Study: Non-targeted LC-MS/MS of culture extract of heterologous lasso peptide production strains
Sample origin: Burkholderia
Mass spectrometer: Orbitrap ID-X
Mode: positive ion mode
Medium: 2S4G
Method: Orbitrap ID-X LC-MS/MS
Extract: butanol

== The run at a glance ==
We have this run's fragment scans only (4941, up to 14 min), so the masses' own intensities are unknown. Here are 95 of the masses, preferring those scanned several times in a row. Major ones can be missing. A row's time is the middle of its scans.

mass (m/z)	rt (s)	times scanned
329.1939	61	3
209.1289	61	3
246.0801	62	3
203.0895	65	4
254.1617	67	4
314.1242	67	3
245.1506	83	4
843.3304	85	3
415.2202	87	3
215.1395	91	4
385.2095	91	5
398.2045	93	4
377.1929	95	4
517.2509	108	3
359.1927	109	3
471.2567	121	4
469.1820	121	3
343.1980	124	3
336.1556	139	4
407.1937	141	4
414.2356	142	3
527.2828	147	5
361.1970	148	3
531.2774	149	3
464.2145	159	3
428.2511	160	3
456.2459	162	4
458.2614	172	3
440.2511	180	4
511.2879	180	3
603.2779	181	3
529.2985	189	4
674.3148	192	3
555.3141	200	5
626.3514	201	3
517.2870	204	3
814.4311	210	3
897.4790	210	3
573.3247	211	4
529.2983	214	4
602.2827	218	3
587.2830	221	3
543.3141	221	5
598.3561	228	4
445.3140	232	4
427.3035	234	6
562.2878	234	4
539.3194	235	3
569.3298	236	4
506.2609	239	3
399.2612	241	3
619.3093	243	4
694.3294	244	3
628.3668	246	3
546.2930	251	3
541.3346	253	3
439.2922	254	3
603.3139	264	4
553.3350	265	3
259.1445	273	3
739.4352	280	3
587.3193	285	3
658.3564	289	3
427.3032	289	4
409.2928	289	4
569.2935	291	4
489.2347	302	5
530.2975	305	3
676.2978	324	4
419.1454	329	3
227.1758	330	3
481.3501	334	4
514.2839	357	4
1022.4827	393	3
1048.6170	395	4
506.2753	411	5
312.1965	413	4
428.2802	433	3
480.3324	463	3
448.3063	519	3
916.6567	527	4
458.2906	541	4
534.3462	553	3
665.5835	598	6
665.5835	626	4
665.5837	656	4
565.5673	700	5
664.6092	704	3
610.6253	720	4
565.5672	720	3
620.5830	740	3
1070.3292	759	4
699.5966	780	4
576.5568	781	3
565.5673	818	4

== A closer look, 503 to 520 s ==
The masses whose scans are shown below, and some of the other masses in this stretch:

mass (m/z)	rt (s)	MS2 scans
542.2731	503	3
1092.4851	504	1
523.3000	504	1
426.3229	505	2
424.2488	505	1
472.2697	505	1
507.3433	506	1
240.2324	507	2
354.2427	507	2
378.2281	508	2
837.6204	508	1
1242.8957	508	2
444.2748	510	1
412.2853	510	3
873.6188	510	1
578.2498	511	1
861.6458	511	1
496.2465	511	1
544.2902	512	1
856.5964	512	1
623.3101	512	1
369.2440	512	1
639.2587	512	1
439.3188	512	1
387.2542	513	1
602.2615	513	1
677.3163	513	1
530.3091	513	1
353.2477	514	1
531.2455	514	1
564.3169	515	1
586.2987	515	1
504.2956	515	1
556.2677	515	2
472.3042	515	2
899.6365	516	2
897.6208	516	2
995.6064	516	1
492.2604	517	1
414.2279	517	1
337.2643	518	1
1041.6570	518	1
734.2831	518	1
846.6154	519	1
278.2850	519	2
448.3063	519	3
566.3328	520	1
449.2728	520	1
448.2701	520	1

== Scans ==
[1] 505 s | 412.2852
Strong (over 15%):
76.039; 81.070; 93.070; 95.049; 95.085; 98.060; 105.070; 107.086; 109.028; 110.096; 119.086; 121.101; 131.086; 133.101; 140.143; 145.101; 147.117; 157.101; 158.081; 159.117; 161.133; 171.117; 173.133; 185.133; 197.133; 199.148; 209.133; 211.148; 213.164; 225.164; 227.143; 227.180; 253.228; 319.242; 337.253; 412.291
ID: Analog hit: Glycoursodeoxycholic acid | CC(CCC(=O)NCC(=O)O)C1CCC2C3C(O)CC4CC(O)CCC4(C)C3CCC12C | [M+H-2H2O]+ | delta -2.0157 | -H2. Ion formula C26H38NO3+. The formula is firmer than the structure.
Annotated peaks: 76.039: C2H6NO2+ | 81.070: C6H9+ | 93.070: C7H9+ | 95.085: C7H11+ | 105.070: C8H9+ | 107.086: C8H11+ | 119.086: C9H11+ | 121.101: C9H13+ | 131.086: C10H11+ | 133.101: C10H13+ | 145.101: C11H13+ | 147.117: C11H15+ | 157.101: C12H13+ | 158.081: C7H12NO3+ | 159.117: C12H15+ | 161.133: C12H17+ | 171.117: C13H15+ | 173.133: C13H17+ | 185.133: C14H17+ | 197.133: C15H17+ | 199.148: C15H19+ | 209.133: C16H17+ | 211.148: C16H19+ | 213.164: C16H21+ | 225.164: C17H21+ | 227.143: C16H19O+ | 227.180: C17H23+ | 319.242: C24H31+ (loss of C2H7NO3) | 337.253: C24H33O+ (loss of C2H5NO2)

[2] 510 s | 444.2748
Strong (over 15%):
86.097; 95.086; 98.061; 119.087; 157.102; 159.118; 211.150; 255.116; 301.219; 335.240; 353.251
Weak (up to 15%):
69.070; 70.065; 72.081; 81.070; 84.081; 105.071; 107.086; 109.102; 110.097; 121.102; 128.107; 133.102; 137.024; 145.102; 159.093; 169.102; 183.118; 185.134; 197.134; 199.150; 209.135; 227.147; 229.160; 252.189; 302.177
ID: Ion formula probably C26H38NO5+.

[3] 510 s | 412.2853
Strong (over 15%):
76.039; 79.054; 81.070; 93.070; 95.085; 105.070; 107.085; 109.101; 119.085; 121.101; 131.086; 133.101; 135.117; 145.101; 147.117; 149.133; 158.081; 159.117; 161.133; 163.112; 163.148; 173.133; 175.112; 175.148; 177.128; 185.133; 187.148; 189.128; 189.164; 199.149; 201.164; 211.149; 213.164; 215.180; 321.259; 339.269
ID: The ion is C26H38NO3+. Likely class: Steroids and steroid derivatives. May be an in-source fragment.
Annotated peaks: 76.039: C2H6NO2+ | 79.054: C6H7+ | 81.070: C6H9+ | 93.070: C7H9+ | 95.085: C7H11+ | 105.070: C8H9+ | 107.085: C8H11+ | 109.101: C8H13+ | 119.085: C9H11+ | 121.101: C9H13+ | 131.086: C10H11+ | 133.101: C10H13+ | 135.117: C10H15+ | 145.101: C11H13+ | 147.117: C11H15+ | 149.133: C11H17+ | 158.081: C7H12NO3+ | 159.117: C12H15+ | 161.133: C12H17+ | 163.112: C11H15O+ | 163.148: C12H19+ | 173.133: C13H17+ | 175.112: C12H15O+ | 175.148: C13H19+ | 177.128: C12H17O+ | 185.133: C14H17+ | 187.148: C14H19+ | 189.128: C13H17O+ | 189.164: C14H21+ | 199.149: C15H19+ | 201.164: C15H21+ | 211.149: C16H19+ | 213.164: C16H21+ | 215.180: C16H23+ | 321.259: C24H33+ (loss of C2H5NO3) | 339.269: C24H35O+ (loss of C2H3NO2)

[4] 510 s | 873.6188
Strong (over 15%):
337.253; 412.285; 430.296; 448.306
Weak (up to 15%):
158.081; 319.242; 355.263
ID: Ion C50H85N2O10+, likely [M+NH4]+ of C50H81NO10; structure open.
Candidates, with the chance of each: CC(CCC(=O)NCC(=O)OC1CCC2(C)C(C1)CC(O)C1C2CC(O)C2(C)C(C(C)CCC(=O)O)CCC12)C1CCC2C3C(O)CC4CC(O)CCC4(C)C3CC(O)C12C as [M+NH4]+ (20%) | CC(CCC(=O)NC(O)C(O)NC(=O)CCC(C)C1CCC2C3C(O)CC4CC(O)CCC4(C)C3CC(O)C12C)C1CCC2C3C(O)CC4CC(O)CCC4(C)C3CC(O)C12C as [M+H]+ (in silico) (6%) | CC(CCC(=O)OC1CCC2(C)C(C1)CC(O)C1C2CC(O)C2(C)C(C(C)CCC(=O)NCC(=O)O)CCC12)C1CCC2C3C(O)CC4CC(O)CCC4(C)C3CC(O)C12C as [M+NH4]+ (5%) | not listed (69%)
Annotated peaks: 158.081: C7H12NO3+ | 319.242: C24H31+ | 337.253: C24H33O+ | 355.263: C24H35O2+ | 412.285: C26H38NO3+ | 430.296: C26H40NO4+ | 448.306: C26H42NO5+

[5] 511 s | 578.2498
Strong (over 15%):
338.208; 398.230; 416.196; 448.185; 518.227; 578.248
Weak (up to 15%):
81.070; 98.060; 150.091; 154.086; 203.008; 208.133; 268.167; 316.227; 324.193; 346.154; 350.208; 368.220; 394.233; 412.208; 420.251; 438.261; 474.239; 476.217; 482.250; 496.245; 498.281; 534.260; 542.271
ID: [M+Na]+ of C28H42ClNO8; a weak lead is Spliceostatin F, CC(=O)OC(C)C=CC(=O)NC1CC(C)C(CC=C(C)C=CC2CC(O)(CCl)CC(CC(=O)O)O2)OC1C or something close to it.
Candidates for C28H42ClNO8 [M+Na]+, with the chance of each: Spliceostatin F, CC(=O)OC(C)C=CC(=O)NC1CC(C)C(CC=C(C)C=CC2CC(O)(CCl)CC(CC(=O)O)O2)OC1C (41%) | not listed (59%)
Annotated peaks: 81.070: C6H9+ | 98.060: C5H8NO+ | 150.091: C9H12NO+ | 154.086: C8H12NO2+ | 203.008: C6H9ClNaO4+ | 208.133: C12H18NO2+ | 316.227: C20H30NO2+ | 346.154: C18H26ClNNaO2+ | 350.208: C21H29NNaO2+ | 416.196: C22H32ClNNaO3+ | 438.261: C25H37NNaO4+ | 448.185: C22H32ClNNaO5+ | 474.239: C25H38ClNNaO4+ | 476.217: C24H36ClNNaO5+ | 482.250: C26H37NNaO6+ (loss of C2H5ClO2) | 498.281: C27H41NNaO6+ (loss of CHClO2) | 518.227: C26H38ClNNaO6+ (loss of C2H4O2) | 534.260: C27H42ClNNaO6+ (loss of CO2) | 578.248: C28H42ClNNaO8+ precursor

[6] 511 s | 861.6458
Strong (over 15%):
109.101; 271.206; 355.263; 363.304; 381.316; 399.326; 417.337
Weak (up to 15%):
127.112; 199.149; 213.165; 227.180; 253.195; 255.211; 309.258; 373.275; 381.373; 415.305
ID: Small ions: 127.112 C8H15O+, 109.101 C8H13+. No formula scored well. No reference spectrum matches.

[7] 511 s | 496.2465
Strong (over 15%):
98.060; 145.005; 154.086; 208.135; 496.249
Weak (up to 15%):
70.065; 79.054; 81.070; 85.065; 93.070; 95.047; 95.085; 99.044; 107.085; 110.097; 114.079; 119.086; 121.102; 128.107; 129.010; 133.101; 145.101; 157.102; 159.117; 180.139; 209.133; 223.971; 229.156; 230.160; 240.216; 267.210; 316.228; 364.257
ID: Small ions: 159.117 C12H15+, 154.086 C8H12NO2+, 145.101 C11H13+, 133.101 C10H13+, 128.107 C7H14NO+, 121.102 C9H13+, 119.086 C9H11+, 110.097 C7H12N+, 107.085 C8H11+, 98.060 C5H8NO+, 95.085 C7H11+, 93.070 C7H9+, 85.065 C5H9O+, 81.070 C6H9+, 79.054 C6H7+, 70.065 C4H8N+. No formula scored well. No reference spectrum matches.

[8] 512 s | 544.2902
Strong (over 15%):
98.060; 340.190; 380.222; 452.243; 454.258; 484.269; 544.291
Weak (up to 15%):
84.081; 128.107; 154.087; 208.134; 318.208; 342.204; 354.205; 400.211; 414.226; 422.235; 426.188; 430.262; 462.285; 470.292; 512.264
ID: [M+Na]+ of C28H43NO8; a weak lead is COC1(C)CC2(CO2)C(O)C(C=CC(C)=CCC2OC(C)C(NC(=O)C=CC(C)OC(C)=O)CC2C)O1 or something close to it.
Candidates for C28H43NO8 [M+Na]+, with the chance of each: COC1(C)CC2(CO2)C(O)C(C=CC(C)=CCC2OC(C)C(NC(=O)C=CC(C)OC(C)=O)CC2C)O1 (19%) | CC(=O)OC(C)C=CC(=O)NC1CC(C)C(CC=C(C)C=CC2OC(C)(CO)CC3(CO3)C2O)OC1C (3%) | not listed (78%)
Annotated peaks: 84.081: C5H10N+ | 98.060: C5H8NO+ | 128.107: C7H14NO+ | 154.087: C8H12NO2+ | 208.134: C12H18NO2+ | 340.190: C21H26NO3+ | 342.204: C19H29NNaO3+ | 414.226: C22H33NNaO5+ | 426.188: C22H29NNaO6+ | 452.243: C27H34NO5+ | 462.285: C26H40NO6+ (loss of C2H3NaO2) | 470.292: C28H40NO5+ | 512.264: C27H39NNaO7+ (loss of CH4O) | 544.291: C28H43NNaO8+ precursor

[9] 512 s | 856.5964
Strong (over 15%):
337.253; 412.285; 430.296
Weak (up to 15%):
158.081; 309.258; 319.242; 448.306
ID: [M+H]+ of C50H81NO10; a weak lead is CC(CCC(=O)OC1CCC2(C)C(C1)CC(O)C1C2CC(O)C2(C)C(C(C)CCC(=O)NCC(=O)O)CCC12)C1CCC2C3C(O)CC4CC(O)CCC4(C)C3CC(O)C12C or something close to it. Likely class: Steroids and steroid derivatives.
Candidates for C50H81NO10 [M+H]+, with the chance of each: CC(CCC(=O)OC1CCC2(C)C(C1)CC(O)C1C2CC(O)C2(C)C(C(C)CCC(=O)NCC(=O)O)CCC12)C1CCC2C3C(O)CC4CC(O)CCC4(C)C3CC(O)C12C (30%) | CC(CCC(=O)NCC(=O)OC1CCC2(C)C(C1)CC(O)C1C2CC(O)C2(C)C(C(C)CCC(=O)O)CCC12)C1CCC2C3C(O)CC4CC(O)CCC4(C)C3CC(O)C12C (25%) | not listed (45%)
Annotated peaks: 158.081: C7H12NO3+ | 309.258: C23H33+ | 319.242: C24H31+ | 337.253: C24H33O+ | 412.285: C26H38NO3+ | 430.296: C26H40NO4+ | 448.306: C26H42NO5+

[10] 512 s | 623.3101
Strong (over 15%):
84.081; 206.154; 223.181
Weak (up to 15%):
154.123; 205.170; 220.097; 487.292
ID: Ion C33H43N4O8+, likely [M+H]+ of C33H42N4O8; structure open. Likely class: Benzene and substituted derivatives.
Annotated peaks: 84.081: C5H10N+ | 154.123: C9H16NO+ | 205.170: C13H21N2+ | 206.154: C13H20NO+ | 220.097: C12H14NO3+ | 223.181: C13H23N2O+ | 487.292: C26H39N4O5+

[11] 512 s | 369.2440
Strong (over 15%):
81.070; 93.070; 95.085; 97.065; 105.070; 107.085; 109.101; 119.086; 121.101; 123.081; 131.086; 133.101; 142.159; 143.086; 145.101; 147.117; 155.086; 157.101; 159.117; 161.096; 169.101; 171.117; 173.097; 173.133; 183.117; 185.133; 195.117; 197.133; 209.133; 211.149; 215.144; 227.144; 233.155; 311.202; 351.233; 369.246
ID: Losses from the precursor: H2O to 351.233. Small ions: 173.133 C13H17+, 171.117 C13H15+, 169.101 C13H13+, 159.117 C12H15+, 157.101 C12H13+, 155.086 C12H11+, 147.117 C11H15+, 145.101 C11H13+, 143.086 C11H11+, 142.159 C9H20N+, 133.101 C10H13+, 131.086 C10H11+, 123.081 C8H11O+, 121.101 C9H13+, 119.086 C9H11+, 109.101 C8H13+, 107.085 C8H11+, 105.070 C8H9+, 97.065 C6H9O+, 95.085 C7H11+, 93.070 C7H9+, 81.070 C6H9+. No formula scored well. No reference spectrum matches.

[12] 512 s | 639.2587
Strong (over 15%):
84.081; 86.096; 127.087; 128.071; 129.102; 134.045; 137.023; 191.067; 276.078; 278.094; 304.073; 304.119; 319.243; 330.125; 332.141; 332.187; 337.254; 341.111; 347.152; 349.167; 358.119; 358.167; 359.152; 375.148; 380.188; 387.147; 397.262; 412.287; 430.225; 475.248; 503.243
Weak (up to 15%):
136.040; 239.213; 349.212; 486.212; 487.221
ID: Small ions: 129.102 C6H13N2O+, 128.071 C6H10NO2+, 127.087 C6H11N2O+, 86.096 C5H12N+, 84.081 C5H10N+. Often a marker: 86.096 (leucine or isoleucine immonium), 84.081 (lysine or pipecolate immonium); isomers are possible. No formula scored well. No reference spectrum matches.

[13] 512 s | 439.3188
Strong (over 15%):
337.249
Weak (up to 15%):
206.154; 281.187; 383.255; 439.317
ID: Losses from the precursor: C4H8 to 383.255. Tentative formulas, best first: C24H43N2O5+ 0.16. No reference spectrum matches.

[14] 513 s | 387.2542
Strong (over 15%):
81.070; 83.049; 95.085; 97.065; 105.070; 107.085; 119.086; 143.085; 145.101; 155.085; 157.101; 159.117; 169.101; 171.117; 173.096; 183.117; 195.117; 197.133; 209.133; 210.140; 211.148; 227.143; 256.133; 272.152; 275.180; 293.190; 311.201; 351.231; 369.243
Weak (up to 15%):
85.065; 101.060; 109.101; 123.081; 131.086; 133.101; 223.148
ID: Losses from the precursor: H2O to 369.243. Small ions: 171.117 C13H15+, 169.101 C13H13+, 159.117 C12H15+, 157.101 C12H13+, 155.085 C12H11+, 145.101 C11H13+, 143.085 C11H11+, 133.101 C10H13+, 131.086 C10H11+, 123.081 C8H11O+, 119.086 C9H11+, 109.101 C8H13+, 107.085 C8H11+, 105.070 C8H9+, 101.060 C5H9O2+, 97.065 C6H9O+, 95.085 C7H11+, 85.065 C5H9O+, 83.049 C5H7O+, 81.070 C6H9+. No formula scored well. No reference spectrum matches.

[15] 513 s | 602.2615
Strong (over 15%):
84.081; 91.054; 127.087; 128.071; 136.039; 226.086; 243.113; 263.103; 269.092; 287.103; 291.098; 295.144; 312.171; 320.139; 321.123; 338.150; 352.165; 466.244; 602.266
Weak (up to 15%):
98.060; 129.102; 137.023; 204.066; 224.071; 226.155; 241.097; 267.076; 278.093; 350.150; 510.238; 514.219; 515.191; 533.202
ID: Small ions: 129.102 C6H13N2O+, 128.071 C6H10NO2+, 127.087 C6H11N2O+, 98.060 C5H8NO+, 91.054 C7H7+, 84.081 C5H10N+. Often a marker: 91.054 (benzyl or tropylium), 84.081 (lysine or pipecolate immonium); isomers are possible. Tentative formulas, best first: C32H36N5O7+ 0.13. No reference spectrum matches.

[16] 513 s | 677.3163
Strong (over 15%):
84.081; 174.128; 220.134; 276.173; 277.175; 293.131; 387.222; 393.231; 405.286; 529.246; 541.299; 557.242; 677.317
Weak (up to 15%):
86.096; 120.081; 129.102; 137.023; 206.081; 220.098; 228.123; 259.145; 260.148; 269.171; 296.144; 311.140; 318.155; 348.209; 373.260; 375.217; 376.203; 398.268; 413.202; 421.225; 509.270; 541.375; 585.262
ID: Small ions: 174.128 C12H16N+, 129.102 C6H13N2O+, 120.081 C8H10N+, 86.096 C5H12N+, 84.081 C5H10N+. Often a marker: 84.081 (lysine or pipecolate immonium); isomers are possible. No formula scored well. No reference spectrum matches.

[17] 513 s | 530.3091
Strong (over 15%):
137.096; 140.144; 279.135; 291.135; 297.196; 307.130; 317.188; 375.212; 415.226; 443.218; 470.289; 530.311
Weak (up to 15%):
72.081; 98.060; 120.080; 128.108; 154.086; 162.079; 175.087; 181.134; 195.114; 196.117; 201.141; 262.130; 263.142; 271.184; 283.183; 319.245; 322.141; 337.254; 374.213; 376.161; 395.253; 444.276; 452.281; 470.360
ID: Ion C28H45NNaO7+, likely [M+Na]+ of C28H45NO7; structure open. Another ion of the same compound would help confirm this.
Annotated peaks: 72.081: C4H10N+ | 98.060: C5H8NO+ | 120.080: C8H10N+ | 128.108: C7H14NO+ | 137.096: C9H13O+ | 140.144: C9H18N+ | 154.086: C8H12NO2+ | 279.135: C17H20NaO2+ | 322.141: C17H22O6+• | 444.276: C26H38NO5+ | 452.281: C28H38NO4+ | 470.289: C26H41NNaO5+ (loss of C2H4O2) | 530.311: C28H45NNaO7+ precursor

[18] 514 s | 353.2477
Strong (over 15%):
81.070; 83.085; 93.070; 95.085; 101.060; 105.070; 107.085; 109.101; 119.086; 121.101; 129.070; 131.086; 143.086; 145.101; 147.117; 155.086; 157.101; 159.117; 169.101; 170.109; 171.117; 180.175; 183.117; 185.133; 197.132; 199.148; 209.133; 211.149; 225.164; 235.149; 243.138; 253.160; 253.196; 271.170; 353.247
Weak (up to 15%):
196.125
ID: The ion is C24H33O2+. Likely class: Steroids and steroid derivatives. May be an in-source fragment.
Annotated peaks: 81.070: C6H9+ | 83.085: C6H11+ | 93.070: C7H9+ | 95.085: C7H11+ | 101.060: C5H9O2+ | 105.070: C8H9+ | 107.085: C8H11+ | 109.101: C8H13+ | 119.086: C9H11+ | 121.101: C9H13+ | 129.070: C10H9+ | 131.086: C10H11+ | 143.086: C11H11+ | 145.101: C11H13+ | 147.117: C11H15+ | 155.086: C12H11+ | 157.101: C12H13+ | 159.117: C12H15+ | 169.101: C13H13+ | 170.109: C13H14+• | 171.117: C13H15+ | 183.117: C14H15+ | 185.133: C14H17+ | 196.125: C15H16+• | 197.132: C15H17+ | 199.148: C15H19+ | 209.133: C16H17+ | 211.149: C16H19+ | 225.164: C17H21+ | 235.149: C18H19+ | 243.138: C16H19O2+ | 253.160: C18H21O+ | 253.196: C19H25+ | 271.170: C18H23O2+ (loss of C6H10) | 353.247: C24H33O2+ precursor

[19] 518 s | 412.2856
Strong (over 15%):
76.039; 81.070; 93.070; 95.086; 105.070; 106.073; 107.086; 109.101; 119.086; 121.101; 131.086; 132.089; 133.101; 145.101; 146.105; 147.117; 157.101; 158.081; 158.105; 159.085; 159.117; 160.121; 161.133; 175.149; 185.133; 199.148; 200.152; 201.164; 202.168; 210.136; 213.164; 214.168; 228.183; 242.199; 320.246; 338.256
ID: Ion formula probably C26H38NO3+. Another ion of the same compound would help confirm this.
Annotated peaks: 76.039: C2H6NO2+ | 81.070: C6H9+ | 93.070: C7H9+ | 95.086: C7H11+ | 105.070: C8H9+ | 107.086: C8H11+ | 109.101: C8H13+ | 119.086: C9H11+ | 121.101: C9H13+ | 131.086: C10H11+ | 133.101: C10H13+ | 145.101: C11H13+ | 147.117: C11H15+ | 157.101: C12H13+ | 158.081: C7H12NO3+ | 159.117: C12H15+ | 161.133: C12H17+ | 175.149: C13H19+ | 185.133: C14H17+ | 199.148: C15H19+ | 201.164: C15H21+ | 213.164: C16H21+

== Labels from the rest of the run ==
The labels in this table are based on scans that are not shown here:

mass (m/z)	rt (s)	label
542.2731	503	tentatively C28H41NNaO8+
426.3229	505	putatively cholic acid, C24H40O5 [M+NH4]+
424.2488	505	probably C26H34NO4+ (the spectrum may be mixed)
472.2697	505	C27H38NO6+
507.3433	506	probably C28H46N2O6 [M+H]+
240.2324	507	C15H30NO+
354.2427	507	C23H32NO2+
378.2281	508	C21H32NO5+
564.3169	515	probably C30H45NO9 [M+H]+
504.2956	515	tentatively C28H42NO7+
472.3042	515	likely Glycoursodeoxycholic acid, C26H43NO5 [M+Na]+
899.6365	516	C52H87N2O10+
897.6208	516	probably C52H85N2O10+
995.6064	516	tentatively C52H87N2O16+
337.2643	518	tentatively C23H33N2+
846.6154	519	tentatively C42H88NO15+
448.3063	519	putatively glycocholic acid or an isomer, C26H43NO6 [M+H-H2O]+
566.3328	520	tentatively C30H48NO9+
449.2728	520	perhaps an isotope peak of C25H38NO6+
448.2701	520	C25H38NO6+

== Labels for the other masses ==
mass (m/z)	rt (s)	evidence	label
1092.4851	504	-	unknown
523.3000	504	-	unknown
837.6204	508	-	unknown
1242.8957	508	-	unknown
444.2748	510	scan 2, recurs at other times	tentatively C26H38NO5+ (perhaps background, or a peak's tail)
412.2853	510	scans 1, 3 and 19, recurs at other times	C26H38NO3+ (perhaps background, or a peak's tail)
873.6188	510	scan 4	probably C50H81NO10 [M+NH4]+
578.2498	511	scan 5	tentatively Spliceostatin F or an isomer, C28H42ClNO8 [M+Na]+
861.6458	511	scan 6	unknown
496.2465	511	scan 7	unknown
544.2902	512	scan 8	tentatively COC1(C)CC2(CO2)C(O)C(C=CC(C)=CCC2OC(C)C(NC(=O)C=CC(C)OC(C)=O)CC2C)O1 or an isomer, C28H43NO8 [M+Na]+
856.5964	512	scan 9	tentatively CC(CCC(=O)OC1CCC2(C)C(C1)CC(O)C1C2CC(O)C2(C)C(C(C)CCC(=O)NCC(=O)O)CCC12)C1CCC2C3C(O)CC4CC(O)CCC4(C)C3CC(O)C12C or an isomer, C50H81NO10 [M+H]+
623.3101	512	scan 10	probably C33H42N4O8 [M+H]+
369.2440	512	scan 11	unknown
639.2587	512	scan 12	unknown
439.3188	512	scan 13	unknown
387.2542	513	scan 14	unknown
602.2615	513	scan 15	unknown
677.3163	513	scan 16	unknown
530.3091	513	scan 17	probably C28H45NO7 [M+Na]+
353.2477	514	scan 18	C24H33O2+
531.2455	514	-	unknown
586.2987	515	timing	probably [M+Na]+ of the molecule that gives 564.3169 (C30H45NO9)
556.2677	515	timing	probably [M+H]+ of the molecule that gives 578.2498 (tentatively Spliceostatin F or an isomer)
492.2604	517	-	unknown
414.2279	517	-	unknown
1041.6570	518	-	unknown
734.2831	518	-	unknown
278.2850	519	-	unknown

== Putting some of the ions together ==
- At 511 s, 2 masses probably come from one molecule, tentatively Spliceostatin F or an isomer (C28H42ClNO8): 578.2498 [M+Na]+ and 556.2677 [M+H]+.
- At 515 s, 2 masses probably come from one molecule, C30H45NO9: 564.3169 [M+H]+ and 586.2987 [M+Na]+.